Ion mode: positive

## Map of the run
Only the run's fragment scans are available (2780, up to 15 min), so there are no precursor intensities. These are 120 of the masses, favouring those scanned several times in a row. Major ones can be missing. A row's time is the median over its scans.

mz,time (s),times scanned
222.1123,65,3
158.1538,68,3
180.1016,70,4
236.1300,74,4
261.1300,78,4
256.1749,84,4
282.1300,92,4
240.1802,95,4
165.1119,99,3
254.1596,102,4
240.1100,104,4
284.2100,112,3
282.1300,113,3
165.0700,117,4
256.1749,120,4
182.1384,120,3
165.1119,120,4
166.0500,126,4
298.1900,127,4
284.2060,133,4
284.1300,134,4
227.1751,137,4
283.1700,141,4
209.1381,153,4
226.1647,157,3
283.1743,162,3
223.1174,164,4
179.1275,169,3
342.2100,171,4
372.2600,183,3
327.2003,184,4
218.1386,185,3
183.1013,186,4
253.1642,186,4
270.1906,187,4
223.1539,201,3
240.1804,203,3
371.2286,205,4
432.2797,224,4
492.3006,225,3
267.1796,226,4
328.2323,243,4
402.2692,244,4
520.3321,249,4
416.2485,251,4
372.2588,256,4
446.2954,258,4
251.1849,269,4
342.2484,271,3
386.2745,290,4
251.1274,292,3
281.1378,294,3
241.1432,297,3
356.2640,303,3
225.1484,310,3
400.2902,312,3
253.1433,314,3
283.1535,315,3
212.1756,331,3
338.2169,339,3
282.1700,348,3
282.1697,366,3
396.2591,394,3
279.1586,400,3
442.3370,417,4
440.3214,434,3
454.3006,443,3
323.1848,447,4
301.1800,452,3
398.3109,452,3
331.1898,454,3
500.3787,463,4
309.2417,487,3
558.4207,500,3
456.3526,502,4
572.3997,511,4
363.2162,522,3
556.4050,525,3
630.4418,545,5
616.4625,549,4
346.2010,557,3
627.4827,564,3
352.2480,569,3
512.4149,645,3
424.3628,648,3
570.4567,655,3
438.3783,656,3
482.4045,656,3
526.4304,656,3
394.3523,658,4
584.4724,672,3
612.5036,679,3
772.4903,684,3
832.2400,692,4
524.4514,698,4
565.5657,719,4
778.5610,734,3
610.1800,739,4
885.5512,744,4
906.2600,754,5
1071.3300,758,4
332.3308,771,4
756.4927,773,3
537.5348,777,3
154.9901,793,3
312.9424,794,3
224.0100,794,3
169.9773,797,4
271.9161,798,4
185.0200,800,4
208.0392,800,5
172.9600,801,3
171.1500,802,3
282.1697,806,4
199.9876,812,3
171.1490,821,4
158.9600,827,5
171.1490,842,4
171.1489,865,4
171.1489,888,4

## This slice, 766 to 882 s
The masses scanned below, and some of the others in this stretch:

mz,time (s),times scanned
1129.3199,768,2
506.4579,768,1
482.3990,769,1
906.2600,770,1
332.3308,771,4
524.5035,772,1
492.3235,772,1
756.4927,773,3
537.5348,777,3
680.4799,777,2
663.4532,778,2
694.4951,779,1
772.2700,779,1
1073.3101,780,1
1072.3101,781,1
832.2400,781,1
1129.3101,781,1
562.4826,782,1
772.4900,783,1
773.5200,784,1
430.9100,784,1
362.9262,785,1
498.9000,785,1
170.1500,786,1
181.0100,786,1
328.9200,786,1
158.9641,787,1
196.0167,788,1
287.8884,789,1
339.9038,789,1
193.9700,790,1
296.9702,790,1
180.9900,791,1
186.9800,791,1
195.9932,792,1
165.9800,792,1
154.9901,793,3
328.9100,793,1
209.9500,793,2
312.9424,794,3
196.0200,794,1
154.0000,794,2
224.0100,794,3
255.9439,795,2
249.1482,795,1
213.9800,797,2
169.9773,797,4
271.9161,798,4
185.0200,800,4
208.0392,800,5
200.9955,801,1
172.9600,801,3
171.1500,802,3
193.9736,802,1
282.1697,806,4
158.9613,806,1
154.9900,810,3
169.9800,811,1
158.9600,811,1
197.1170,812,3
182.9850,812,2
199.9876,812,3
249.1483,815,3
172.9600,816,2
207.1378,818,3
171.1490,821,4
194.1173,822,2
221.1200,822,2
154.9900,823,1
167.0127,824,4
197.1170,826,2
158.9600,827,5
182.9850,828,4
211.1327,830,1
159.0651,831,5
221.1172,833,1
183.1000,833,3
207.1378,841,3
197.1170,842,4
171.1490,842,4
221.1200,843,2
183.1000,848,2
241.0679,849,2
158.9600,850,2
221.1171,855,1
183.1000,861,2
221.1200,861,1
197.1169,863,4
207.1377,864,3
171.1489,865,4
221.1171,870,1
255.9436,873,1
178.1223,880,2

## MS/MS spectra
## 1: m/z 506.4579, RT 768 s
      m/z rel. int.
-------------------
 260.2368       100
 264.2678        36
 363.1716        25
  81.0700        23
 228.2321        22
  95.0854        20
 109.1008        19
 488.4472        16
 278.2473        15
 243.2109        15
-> ceramide; Cer 32:3;O2; C32H59NO3; [M+H]+.
Fragment ions: 81.0700 C6H9+; 95.0854 C7H11+; 109.1008 C8H13+; 228.2321 C14H30NO+; 243.2109 C18H27+; 260.2368 C18H30N+; 264.2678 C18H34N+; 278.2473 C18H32NO+

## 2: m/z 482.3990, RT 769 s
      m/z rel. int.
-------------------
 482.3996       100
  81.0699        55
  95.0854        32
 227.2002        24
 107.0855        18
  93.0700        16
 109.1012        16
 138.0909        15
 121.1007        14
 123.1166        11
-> Ion formula probably C32H52NO2+. This scan alone may not settle the call.
Fragment ions: 81.0699 C6H9+; 93.0700 C7H9+; 95.0854 C7H11+; 107.0855 C8H11+; 109.1012 C8H13+; 123.1166 C9H15+; 138.0909 C8H12NO+; 227.2002 C14H27O2+; 482.3996 C32H52NO2+ precursor

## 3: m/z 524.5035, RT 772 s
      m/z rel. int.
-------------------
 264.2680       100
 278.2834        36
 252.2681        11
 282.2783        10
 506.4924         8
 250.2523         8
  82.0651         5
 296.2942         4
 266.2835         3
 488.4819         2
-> Fragments are those of a ceramide. Mass fits Cer 33:1;O2, C33H65NO3, as [M+H]+.
Fragment ions: 82.0651 C5H8N+; 250.2523 C17H32N+; 252.2681 C17H34N+; 264.2680 C18H34N+; 278.2834 C19H36N+; 282.2783 C18H36NO+; 506.4924 C33H64NO2+ loss of H2O

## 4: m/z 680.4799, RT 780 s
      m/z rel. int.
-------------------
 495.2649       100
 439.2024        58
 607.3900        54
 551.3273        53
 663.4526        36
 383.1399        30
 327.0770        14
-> [M+NH4]+ of C42H63O4P: Tris(2,4-di-tert-butylphenyl)phosphate, CC(C)(C)c1ccc(OP(=O)(Oc2ccc(C(C)(C)C)cc2C(C)(C)C)Oc2ccc(C(C)(C)C)cc2C(C)(C)C)c(C(C)(C)C)c1, or an isomer much like it. Likely class: Organic phosphoric acids and derivatives.
Possible structures for C42H63O4P [M+NH4]+ (probability): Tris(2,4-di-tert-butylphenyl)phosphate, CC(C)(C)c1ccc(OP(=O)(Oc2ccc(C(C)(C)C)cc2C(C)(C)C)Oc2ccc(C(C)(C)C)cc2C(C)(C)C)c(C(C)(C)C)c1 42%; something else 58%
Fragment ions: 327.0770 C18H16O4P+; 383.1399 C22H24O4P+; 439.2024 C26H32O4P+; 495.2649 C30H40O4P+; 551.3273 C34H48O4P+; 607.3900 C38H56O4P+ loss of C4H11N; 663.4526 C42H64O4P+ loss of NH3

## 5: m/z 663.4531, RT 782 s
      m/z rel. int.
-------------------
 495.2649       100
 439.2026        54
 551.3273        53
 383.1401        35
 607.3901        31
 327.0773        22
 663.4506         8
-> Elutes with scan 4, and together they fit one molecule, C42H63O4P, as [M+NH4]+ there and [M+H]+ here. Putatively Tris(2,4-di-tert-butylphenyl)phosphate (C42H63O4P, [M+H]+): CC(C)(C)c1ccc(OP(=O)(Oc2ccc(C(C)(C)C)cc2C(C)(C)C)Oc2ccc(C(C)(C)C)cc2C(C)(C)C)c(C(C)(C)C)c1. Compound class: Organic acids and derivatives / Organic phosphoric acids and derivatives.
Fragment ions: 383.1401 C22H24O4P+; 439.2026 C26H32O4P+; 495.2649 C30H40O4P+; 551.3273 C34H48O4P+; 607.3901 C38H56O4P+ loss of C4H8; 663.4506 C42H64O4P+ precursor

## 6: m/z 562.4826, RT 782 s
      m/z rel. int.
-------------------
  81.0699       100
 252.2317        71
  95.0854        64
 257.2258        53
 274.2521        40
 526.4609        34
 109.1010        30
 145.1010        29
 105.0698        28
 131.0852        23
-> Tentatively the lipid Cer 35:4;O3 (C35H63NO4, [M+H]+).
Fragment ions: 81.0699 C6H9+; 95.0854 C7H11+; 105.0698 C8H9+; 109.1010 C8H13+; 131.0852 C10H11+; 252.2317 C16H30NO+; 257.2258 C19H29+; 274.2521 C19H32N+; 526.4609 C35H60NO2+ loss of 2 H2O

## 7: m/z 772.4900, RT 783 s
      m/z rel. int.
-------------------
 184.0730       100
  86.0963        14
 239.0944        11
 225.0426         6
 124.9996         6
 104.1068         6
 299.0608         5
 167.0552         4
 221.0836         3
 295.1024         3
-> [M+H]+ of PC 36:9, C44H70NO8P (rule-based lipid annotation).
Fragment ions: 86.0963 C5H12N+; 104.1068 C5H14NO+; 124.9996 C2H6O4P+; 184.0730 C5H15NO4P+; 239.0944 C15H13NO2+•

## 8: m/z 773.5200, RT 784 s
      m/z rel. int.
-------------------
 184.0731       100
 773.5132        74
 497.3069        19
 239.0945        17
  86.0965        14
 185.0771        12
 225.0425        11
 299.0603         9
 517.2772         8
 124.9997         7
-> By mass alone: 86.0965 C5H12N+. No confident formula. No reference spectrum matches.

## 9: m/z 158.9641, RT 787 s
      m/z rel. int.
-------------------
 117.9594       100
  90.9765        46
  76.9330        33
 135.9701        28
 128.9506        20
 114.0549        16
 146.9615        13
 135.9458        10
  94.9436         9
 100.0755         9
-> Reads as salt cluster ion.

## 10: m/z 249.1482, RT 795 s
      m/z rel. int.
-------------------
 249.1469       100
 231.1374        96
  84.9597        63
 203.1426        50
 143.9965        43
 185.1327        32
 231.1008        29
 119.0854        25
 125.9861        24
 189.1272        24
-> C15H21O3+; most likely C15H20O3 as [M+H]+. No structure assigned. Likely class: Prenol lipids.
Fragment ions: 119.0854 C9H11+; 185.1327 C14H17+ loss of CH2O2 + H2O; 189.1272 C13H17O+ loss of C2H4O2; 203.1426 C14H19O+ loss of CH2O2; 231.1374 C15H19O2+ loss of H2O; 249.1469 C15H21O3+ precursor

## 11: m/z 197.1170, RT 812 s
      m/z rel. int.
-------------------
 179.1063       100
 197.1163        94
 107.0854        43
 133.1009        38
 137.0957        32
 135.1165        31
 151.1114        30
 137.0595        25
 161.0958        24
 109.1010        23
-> [M+H]+ of C11H16O3; probably Loliolide, CC1(C)CC(O)CC2(C)OC(=O)C=C12 or a near isomer. Likely class: Benzofurans.
Possible structures for C11H16O3 [M+H]+ (probability): Loliolide, CC1(C)CC(O)CC2(C)OC(=O)C=C12 41%; something else 59%
Fragment ions: 107.0854 C8H11+ loss of C3H6O3; 109.1010 C8H13+ loss of C3H4O3; 135.1165 C10H15+ loss of CH2O3; 137.0595 C8H9O2+ loss of C3H8O; 137.0957 C9H13O+ loss of C2H4O2; 151.1114 C10H15O+ loss of CH2O2; 161.0958 C11H13O+ loss of 2 H2O; 179.1063 C11H15O2+ loss of H2O; 197.1163 C11H17O3+ precursor

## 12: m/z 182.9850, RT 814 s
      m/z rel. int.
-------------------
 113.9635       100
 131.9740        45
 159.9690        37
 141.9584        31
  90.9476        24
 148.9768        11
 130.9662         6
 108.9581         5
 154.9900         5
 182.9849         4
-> Reads as inorganic or metal-containing ion. This scan alone may not settle the call.

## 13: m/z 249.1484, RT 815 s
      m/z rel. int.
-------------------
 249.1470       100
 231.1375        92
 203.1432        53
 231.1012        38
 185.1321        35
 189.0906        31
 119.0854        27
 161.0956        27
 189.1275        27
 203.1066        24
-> C15H21O3+; most likely C15H20O3 as [M+H]+. No structure assigned. Likely class: Prenol lipids.
Fragment ions: 119.0854 C9H11+; 161.0956 C11H13O+ loss of C4H8O2; 185.1321 C14H17+ loss of CH2O2 + H2O; 189.0906 C12H13O2+ loss of C3H8O; 189.1275 C13H17O+ loss of C2H4O2; 203.1066 C13H15O2+ loss of C2H6O; 203.1432 C14H19O+ loss of CH2O2; 231.1375 C15H19O2+ loss of H2O; 249.1470 C15H21O3+ precursor

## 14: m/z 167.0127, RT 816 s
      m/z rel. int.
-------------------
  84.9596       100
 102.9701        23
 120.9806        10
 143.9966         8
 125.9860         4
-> Reads as inorganic or metal-containing ion.

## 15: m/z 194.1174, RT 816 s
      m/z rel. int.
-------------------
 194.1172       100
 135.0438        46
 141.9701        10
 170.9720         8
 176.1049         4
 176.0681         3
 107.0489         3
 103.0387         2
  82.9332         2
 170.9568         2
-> Ion formula C11H16NO2+; adduct and structure open. This scan alone may not settle the call.
Possible structures for C11H16NO2 [M]+ (probability): (4-carboxyphenyl)methyl-trimethylazanium, C[N+](C)(C)Cc1ccc(C(=O)O)cc1 39%; something else 61%
Fragment ions: 107.0489 C7H7O+ loss of C4H9NO; 135.0438 C8H7O2+ loss of C3H9N; 194.1172 C11H16NO2+ precursor

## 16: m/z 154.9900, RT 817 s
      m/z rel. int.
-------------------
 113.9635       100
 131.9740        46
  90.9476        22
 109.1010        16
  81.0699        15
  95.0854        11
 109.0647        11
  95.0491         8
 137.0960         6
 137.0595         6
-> Reads as iron adduct ion (FeC4H7N2O+).

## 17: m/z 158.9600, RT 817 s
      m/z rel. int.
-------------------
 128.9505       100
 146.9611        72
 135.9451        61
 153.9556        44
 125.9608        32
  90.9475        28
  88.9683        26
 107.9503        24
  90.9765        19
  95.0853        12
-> Reads as inorganic or metal-containing ion.

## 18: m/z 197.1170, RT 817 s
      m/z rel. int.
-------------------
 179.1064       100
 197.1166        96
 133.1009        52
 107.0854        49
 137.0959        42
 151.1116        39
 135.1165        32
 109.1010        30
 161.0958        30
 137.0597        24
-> [M+H]+ of C11H16O3; probably Loliolide, CC1(C)CC(O)CC2(C)OC(=O)C=C12 or a near isomer. Likely class: Benzofurans.
Possible structures for C11H16O3 [M+H]+ (probability): Loliolide, CC1(C)CC(O)CC2(C)OC(=O)C=C12 41%; something else 59%
Fragment ions: 107.0854 C8H11+ loss of C3H6O3; 109.1010 C8H13+ loss of C3H4O3; 135.1165 C10H15+ loss of CH2O3; 137.0597 C8H9O2+ loss of C3H8O; 137.0959 C9H13O+ loss of C2H4O2; 151.1116 C10H15O+ loss of CH2O2; 161.0958 C11H13O+ loss of 2 H2O; 179.1064 C11H15O2+ loss of H2O; 197.1166 C11H17O3+ precursor

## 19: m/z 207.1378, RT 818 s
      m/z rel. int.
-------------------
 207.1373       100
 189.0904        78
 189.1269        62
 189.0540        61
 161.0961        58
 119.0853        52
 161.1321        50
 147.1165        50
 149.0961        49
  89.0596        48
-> Ion formula C13H19O2+; adduct and structure open.
Fragment ions: 119.0853 C9H11+ loss of C4H8O2; 149.0961 C10H13O+ loss of C3H6O; 161.0961 C11H13O+ loss of C2H6O; 161.1321 C12H17+ loss of CH2O2; 189.1269 C13H17O+ loss of H2O; 207.1373 C13H19O2+ precursor

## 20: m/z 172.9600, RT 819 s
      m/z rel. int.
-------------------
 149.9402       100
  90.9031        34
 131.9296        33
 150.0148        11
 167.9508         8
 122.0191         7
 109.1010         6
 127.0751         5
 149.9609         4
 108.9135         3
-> Reads as inorganic or metal-containing ion.

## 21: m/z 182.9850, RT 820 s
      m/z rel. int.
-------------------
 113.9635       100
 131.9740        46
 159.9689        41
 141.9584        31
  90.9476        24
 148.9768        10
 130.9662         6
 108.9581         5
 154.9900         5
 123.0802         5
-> Reads as iron adduct ion (FeC5H7N2O2+). This scan alone may not settle the call.

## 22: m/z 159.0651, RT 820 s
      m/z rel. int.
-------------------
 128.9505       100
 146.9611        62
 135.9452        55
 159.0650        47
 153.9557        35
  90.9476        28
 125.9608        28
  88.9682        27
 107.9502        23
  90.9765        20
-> Reads as inorganic or metal-containing ion.

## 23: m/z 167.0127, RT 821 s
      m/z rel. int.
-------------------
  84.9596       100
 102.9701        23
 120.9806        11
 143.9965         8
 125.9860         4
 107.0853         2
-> Reads as inorganic or metal-containing ion.

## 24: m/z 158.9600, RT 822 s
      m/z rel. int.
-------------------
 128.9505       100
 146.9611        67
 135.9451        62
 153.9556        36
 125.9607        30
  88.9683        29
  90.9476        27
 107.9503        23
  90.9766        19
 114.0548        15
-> Reads as inorganic or metal-containing ion.

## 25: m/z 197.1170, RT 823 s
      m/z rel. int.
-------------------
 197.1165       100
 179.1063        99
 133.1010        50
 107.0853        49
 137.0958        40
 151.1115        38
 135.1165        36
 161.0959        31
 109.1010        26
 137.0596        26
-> [M+H]+ of C11H16O3; probably Loliolide, CC1(C)CC(O)CC2(C)OC(=O)C=C12 or a near isomer. Likely class: Benzofurans.
Possible structures for C11H16O3 [M+H]+ (probability): Loliolide, CC1(C)CC(O)CC2(C)OC(=O)C=C12 41%; something else 59%
Fragment ions: 107.0853 C8H11+ loss of C3H6O3; 109.1010 C8H13+ loss of C3H4O3; 135.1165 C10H15+ loss of CH2O3; 137.0596 C8H9O2+ loss of C3H8O; 137.0958 C9H13O+ loss of C2H4O2; 151.1115 C10H15O+ loss of CH2O2; 161.0959 C11H13O+ loss of 2 H2O; 179.1063 C11H15O2+ loss of H2O; 197.1165 C11H17O3+ precursor

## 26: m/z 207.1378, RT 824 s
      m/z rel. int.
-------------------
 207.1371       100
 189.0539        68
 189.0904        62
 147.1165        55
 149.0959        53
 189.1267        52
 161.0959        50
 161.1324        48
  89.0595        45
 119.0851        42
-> Ion formula C13H19O2+; adduct and structure open.
Fragment ions: 119.0851 C9H11+ loss of C4H8O2; 149.0959 C10H13O+ loss of C3H6O; 161.0959 C11H13O+ loss of C2H6O; 161.1324 C12H17+ loss of CH2O2; 189.1267 C13H17O+ loss of H2O; 207.1371 C13H19O2+ precursor

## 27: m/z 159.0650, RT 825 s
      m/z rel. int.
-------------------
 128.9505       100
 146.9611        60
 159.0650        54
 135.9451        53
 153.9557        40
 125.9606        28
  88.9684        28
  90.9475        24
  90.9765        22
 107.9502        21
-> Reads as inorganic or metal-containing ion.

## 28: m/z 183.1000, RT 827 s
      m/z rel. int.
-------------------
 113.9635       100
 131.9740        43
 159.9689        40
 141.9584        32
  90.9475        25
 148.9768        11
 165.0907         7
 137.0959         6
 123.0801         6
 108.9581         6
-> Reads as inorganic or metal-containing ion.

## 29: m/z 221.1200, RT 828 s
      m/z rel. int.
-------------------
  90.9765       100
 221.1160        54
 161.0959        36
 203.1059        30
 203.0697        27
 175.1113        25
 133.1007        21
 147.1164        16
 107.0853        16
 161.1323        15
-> No confident formula. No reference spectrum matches.

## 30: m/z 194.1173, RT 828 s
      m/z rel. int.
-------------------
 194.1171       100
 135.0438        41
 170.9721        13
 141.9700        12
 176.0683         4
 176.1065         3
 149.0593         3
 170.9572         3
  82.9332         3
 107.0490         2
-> Ion formula C11H16NO2+; adduct and structure open. This scan alone may not settle the call.
Fragment ions: 107.0490 C7H7O+ loss of C4H9NO; 135.0438 C8H7O2+ loss of C3H9N; 149.0593 C9H9O2+ loss of C2H7N; 176.1065 C11H14NO+ loss of H2O; 194.1171 C11H16NO2+ precursor

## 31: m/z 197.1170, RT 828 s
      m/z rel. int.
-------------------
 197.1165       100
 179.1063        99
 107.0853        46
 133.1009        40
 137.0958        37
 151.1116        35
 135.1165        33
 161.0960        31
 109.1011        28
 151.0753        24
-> [M+H]+ of C11H16O3; probably Loliolide, CC1(C)CC(O)CC2(C)OC(=O)C=C12 or a near isomer. Likely class: Benzofurans.
Possible structures for C11H16O3 [M+H]+ (probability): Loliolide, CC1(C)CC(O)CC2(C)OC(=O)C=C12 41%; something else 59%
Fragment ions: 107.0853 C8H11+ loss of C3H6O3; 109.1011 C8H13+ loss of C3H4O3; 135.1165 C10H15+ loss of CH2O3; 137.0958 C9H13O+ loss of C2H4O2; 151.0753 C9H11O2+ loss of C2H6O; 151.1116 C10H15O+ loss of CH2O2; 161.0960 C11H13O+ loss of 2 H2O; 179.1063 C11H15O2+ loss of H2O; 197.1165 C11H17O3+ precursor

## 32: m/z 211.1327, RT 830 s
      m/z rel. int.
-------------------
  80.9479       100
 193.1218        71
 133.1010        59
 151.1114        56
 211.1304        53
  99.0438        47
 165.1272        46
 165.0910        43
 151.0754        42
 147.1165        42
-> Losses from the precursor: H2O to 193.1218, CH2O2 to 165.1272, C2H6O to 165.0910, C2H4O2 to 151.1114. By mass alone: 165.1272 C11H17O+, 165.0910 C10H13O2+, 151.1114 C10H15O+, 151.0754 C9H11O2+, 99.0438 C5H7O2+. No confident formula. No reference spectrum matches.

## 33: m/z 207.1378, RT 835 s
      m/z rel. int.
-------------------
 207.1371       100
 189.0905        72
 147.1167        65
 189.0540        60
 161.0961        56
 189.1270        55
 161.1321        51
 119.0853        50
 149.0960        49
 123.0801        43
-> Ion formula C13H19O2+; adduct and structure open.
Fragment ions: 119.0853 C9H11+ loss of C4H8O2; 123.0801 C8H11O+ loss of C5H8O; 149.0960 C10H13O+ loss of C3H6O; 161.0961 C11H13O+ loss of C2H6O; 161.1321 C12H17+ loss of CH2O2; 189.1270 C13H17O+ loss of H2O; 207.1371 C13H19O2+ precursor

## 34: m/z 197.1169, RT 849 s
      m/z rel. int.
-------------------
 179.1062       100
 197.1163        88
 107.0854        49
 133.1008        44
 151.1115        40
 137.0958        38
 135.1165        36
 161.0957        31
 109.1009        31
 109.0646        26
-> C11H17O3+; most likely C11H16O3 as [M+H]+. No structure assigned.
Fragment ions: 107.0854 C8H11+ loss of C3H6O3; 109.0646 C7H9O+ loss of C4H8O2; 109.1009 C8H13+ loss of C3H4O3; 135.1165 C10H15+ loss of CH2O3; 137.0958 C9H13O+ loss of C2H4O2; 151.1115 C10H15O+ loss of CH2O2; 161.0957 C11H13O+ loss of 2 H2O; 179.1062 C11H15O2+ loss of H2O; 197.1163 C11H17O3+ precursor

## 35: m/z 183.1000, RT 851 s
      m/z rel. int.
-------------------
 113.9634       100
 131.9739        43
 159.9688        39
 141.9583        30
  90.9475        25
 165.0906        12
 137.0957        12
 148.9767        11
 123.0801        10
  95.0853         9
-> By mass alone: 165.0906 C10H13O2+, 137.0957 C9H13O+, 123.0801 C8H11O+, 95.0853 C7H11+. No confident formula. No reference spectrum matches.

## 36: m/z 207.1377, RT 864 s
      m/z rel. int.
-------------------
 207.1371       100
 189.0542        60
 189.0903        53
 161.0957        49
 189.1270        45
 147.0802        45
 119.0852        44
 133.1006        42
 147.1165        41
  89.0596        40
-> Ion formula C13H19O2+; adduct and structure open.
Fragment ions: 119.0852 C9H11+ loss of C4H8O2; 147.0802 C10H11O+ loss of C3H8O; 161.0957 C11H13O+ loss of C2H6O; 189.1270 C13H17O+ loss of H2O; 207.1371 C13H19O2+ precursor

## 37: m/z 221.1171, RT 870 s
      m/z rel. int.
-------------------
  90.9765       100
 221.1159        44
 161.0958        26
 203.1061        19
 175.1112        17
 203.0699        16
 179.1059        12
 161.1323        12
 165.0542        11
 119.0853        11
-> Ion formula C13H17O3+; adduct and structure open.
Fragment ions: 119.0853 C9H11+; 161.0958 C11H13O+ loss of C2H4O2; 165.0542 C9H9O3+ loss of C4H8; 175.1112 C12H15O+ loss of CH2O2; 179.1059 C11H15O2+ loss of C2H2O; 203.1061 C13H15O2+ loss of H2O; 221.1159 C13H17O3+ precursor

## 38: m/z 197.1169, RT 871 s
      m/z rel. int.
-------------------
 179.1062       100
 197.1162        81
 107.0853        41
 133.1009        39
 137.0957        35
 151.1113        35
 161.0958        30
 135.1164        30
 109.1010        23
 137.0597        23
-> [M+H]+ of C11H16O3; probably Loliolide, CC1(C)CC(O)CC2(C)OC(=O)C=C12 or a near isomer.
Possible structures for C11H16O3 [M+H]+ (probability): Loliolide, CC1(C)CC(O)CC2(C)OC(=O)C=C12 41%; something else 59%
Fragment ions: 107.0853 C8H11+ loss of C3H6O3; 109.1010 C8H13+ loss of C3H4O3; 135.1164 C10H15+ loss of CH2O3; 137.0597 C8H9O2+ loss of C3H8O; 137.0957 C9H13O+ loss of C2H4O2; 151.1113 C10H15O+ loss of CH2O2; 161.0958 C11H13O+ loss of 2 H2O; 179.1062 C11H15O2+ loss of H2O; 197.1162 C11H17O3+ precursor

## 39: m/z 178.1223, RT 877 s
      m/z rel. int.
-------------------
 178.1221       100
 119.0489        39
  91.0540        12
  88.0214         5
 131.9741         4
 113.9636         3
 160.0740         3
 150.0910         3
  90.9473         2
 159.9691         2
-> Ion formula C11H16NO+; adduct and structure open.
Possible structures for C11H16NO [M]+ (probability): [(E)-2-(4-hydroxyphenyl)ethenyl]-trimethylazanium, C[N+](C)(C)C=Cc1ccc(O)cc1 12%; trimethyl(phenacyl)azanium, C[N+](C)(C)CC(=O)c1ccccc1 10%; trimethyl-(4-methylbenzoyl)azanium, Cc1ccc(C(=O)[N+](C)(C)C)cc1 6%; (2-formylphenyl)methyl-trimethylazanium, C[N+](C)(C)Cc1ccccc1C=O 5%; something else 67%
Fragment ions: 91.0540 C7H7+ loss of C4H9NO; 119.0489 C8H7O+ loss of C3H9N; 150.0910 C9H12NO+ loss of C2H4; 178.1221 C11H16NO+ precursor

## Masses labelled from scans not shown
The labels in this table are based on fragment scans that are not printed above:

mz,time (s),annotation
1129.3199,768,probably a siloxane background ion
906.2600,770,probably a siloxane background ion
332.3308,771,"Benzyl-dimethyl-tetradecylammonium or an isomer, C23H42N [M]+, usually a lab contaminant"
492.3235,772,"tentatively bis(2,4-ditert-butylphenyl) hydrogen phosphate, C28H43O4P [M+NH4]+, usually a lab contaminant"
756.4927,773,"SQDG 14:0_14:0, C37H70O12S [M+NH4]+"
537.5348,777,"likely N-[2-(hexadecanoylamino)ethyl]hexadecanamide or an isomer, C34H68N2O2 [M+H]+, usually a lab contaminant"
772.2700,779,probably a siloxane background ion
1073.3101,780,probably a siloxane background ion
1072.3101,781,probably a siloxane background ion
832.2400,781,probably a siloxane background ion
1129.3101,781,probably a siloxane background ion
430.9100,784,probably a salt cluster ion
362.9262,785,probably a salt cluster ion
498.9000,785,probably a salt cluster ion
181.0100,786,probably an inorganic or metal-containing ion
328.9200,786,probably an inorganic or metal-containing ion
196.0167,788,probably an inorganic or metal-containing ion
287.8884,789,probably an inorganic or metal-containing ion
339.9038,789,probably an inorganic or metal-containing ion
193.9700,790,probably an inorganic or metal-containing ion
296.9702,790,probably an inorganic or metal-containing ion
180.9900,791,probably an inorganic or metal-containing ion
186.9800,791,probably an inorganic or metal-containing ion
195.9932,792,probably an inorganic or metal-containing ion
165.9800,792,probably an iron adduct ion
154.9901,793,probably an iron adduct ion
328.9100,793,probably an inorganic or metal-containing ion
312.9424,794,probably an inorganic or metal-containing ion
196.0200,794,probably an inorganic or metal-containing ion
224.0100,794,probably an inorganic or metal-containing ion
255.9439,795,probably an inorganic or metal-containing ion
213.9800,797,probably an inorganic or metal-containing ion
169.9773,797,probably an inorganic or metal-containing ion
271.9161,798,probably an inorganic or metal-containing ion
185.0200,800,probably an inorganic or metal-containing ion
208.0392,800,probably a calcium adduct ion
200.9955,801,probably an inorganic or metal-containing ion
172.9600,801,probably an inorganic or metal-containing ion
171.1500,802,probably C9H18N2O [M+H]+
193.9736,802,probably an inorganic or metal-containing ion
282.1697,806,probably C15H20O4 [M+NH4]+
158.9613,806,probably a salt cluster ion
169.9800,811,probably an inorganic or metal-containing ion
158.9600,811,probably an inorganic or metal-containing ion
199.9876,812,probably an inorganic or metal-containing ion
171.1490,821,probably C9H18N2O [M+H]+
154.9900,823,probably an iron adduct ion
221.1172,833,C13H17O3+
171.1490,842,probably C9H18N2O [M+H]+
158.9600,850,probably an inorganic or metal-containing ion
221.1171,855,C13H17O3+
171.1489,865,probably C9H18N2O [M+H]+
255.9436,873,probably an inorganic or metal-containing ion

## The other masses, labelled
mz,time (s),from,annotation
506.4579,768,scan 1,"Cer 32:3;O2, C32H59NO3 [M+H]+"
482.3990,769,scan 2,tentatively C32H52NO2+
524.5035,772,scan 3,"Cer 33:1;O2, C33H65NO3 [M+H]+"
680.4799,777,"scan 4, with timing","probably [M+NH4]+ of the molecule that gives 663.4532 (putatively Tris(2,4-di-tert-butylphenyl)phosphate), usually a lab contaminant"
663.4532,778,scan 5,"putatively Tris(2,4-di-tert-butylphenyl)phosphate, C42H63O4P [M+H]+, usually a lab contaminant"
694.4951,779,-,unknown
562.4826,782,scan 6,"tentatively Cer 35:4;O3, C35H63NO4 [M+H]+"
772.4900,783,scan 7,"PC 36:9, C44H70NO8P [M+H]+"
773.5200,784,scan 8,unknown
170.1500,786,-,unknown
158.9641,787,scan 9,probably a salt cluster ion
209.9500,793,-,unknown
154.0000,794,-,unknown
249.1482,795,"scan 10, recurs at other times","probably C15H20O3 [M+H]+ (perhaps background, or a peak's tail)"
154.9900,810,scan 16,probably an iron adduct ion
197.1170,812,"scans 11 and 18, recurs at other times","likely Loliolide or an isomer, C11H16O3 [M+H]+ (perhaps background, or a peak's tail)"
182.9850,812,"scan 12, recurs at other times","probably an inorganic or metal-containing ion (perhaps background, or a peak's tail)"
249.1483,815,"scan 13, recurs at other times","probably C15H20O3 [M+H]+ (perhaps background, or a peak's tail)"
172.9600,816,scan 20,probably an inorganic or metal-containing ion
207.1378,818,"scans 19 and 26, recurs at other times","C13H19O2+ (perhaps background, or a peak's tail)"
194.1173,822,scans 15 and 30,probably C11H16NO2+
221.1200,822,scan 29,unknown
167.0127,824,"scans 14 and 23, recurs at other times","probably an inorganic or metal-containing ion (perhaps background, or a peak's tail)"
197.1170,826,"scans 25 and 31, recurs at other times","likely Loliolide or an isomer, C11H16O3 [M+H]+ (perhaps background, or a peak's tail)"
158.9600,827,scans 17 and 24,probably an inorganic or metal-containing ion
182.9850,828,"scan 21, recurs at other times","probably an iron adduct ion (perhaps background, or a peak's tail)"
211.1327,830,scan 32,unknown
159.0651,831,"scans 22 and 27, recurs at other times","probably an inorganic or metal-containing ion (perhaps background, or a peak's tail)"
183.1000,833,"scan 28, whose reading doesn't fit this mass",unknown
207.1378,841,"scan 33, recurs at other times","C13H19O2+ (perhaps background, or a peak's tail)"
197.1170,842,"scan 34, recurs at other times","probably C11H16O3 [M+H]+ (perhaps background, or a peak's tail)"
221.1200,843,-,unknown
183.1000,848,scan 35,unknown
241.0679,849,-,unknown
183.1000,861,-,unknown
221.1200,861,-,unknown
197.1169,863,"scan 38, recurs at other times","likely Loliolide or an isomer, C11H16O3 [M+H]+ (perhaps background, or a peak's tail)"
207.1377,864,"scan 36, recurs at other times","C13H19O2+ (perhaps background, or a peak's tail)"
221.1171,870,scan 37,C13H17O3+
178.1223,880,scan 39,C11H16NO+

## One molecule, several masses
- At 778 s, 2 masses probably come from one molecule, putatively Tris(2,4-di-tert-butylphenyl)phosphate (C42H63O4P), usually a lab contaminant: 663.4532 [M+H]+ and 680.4799 [M+NH4]+.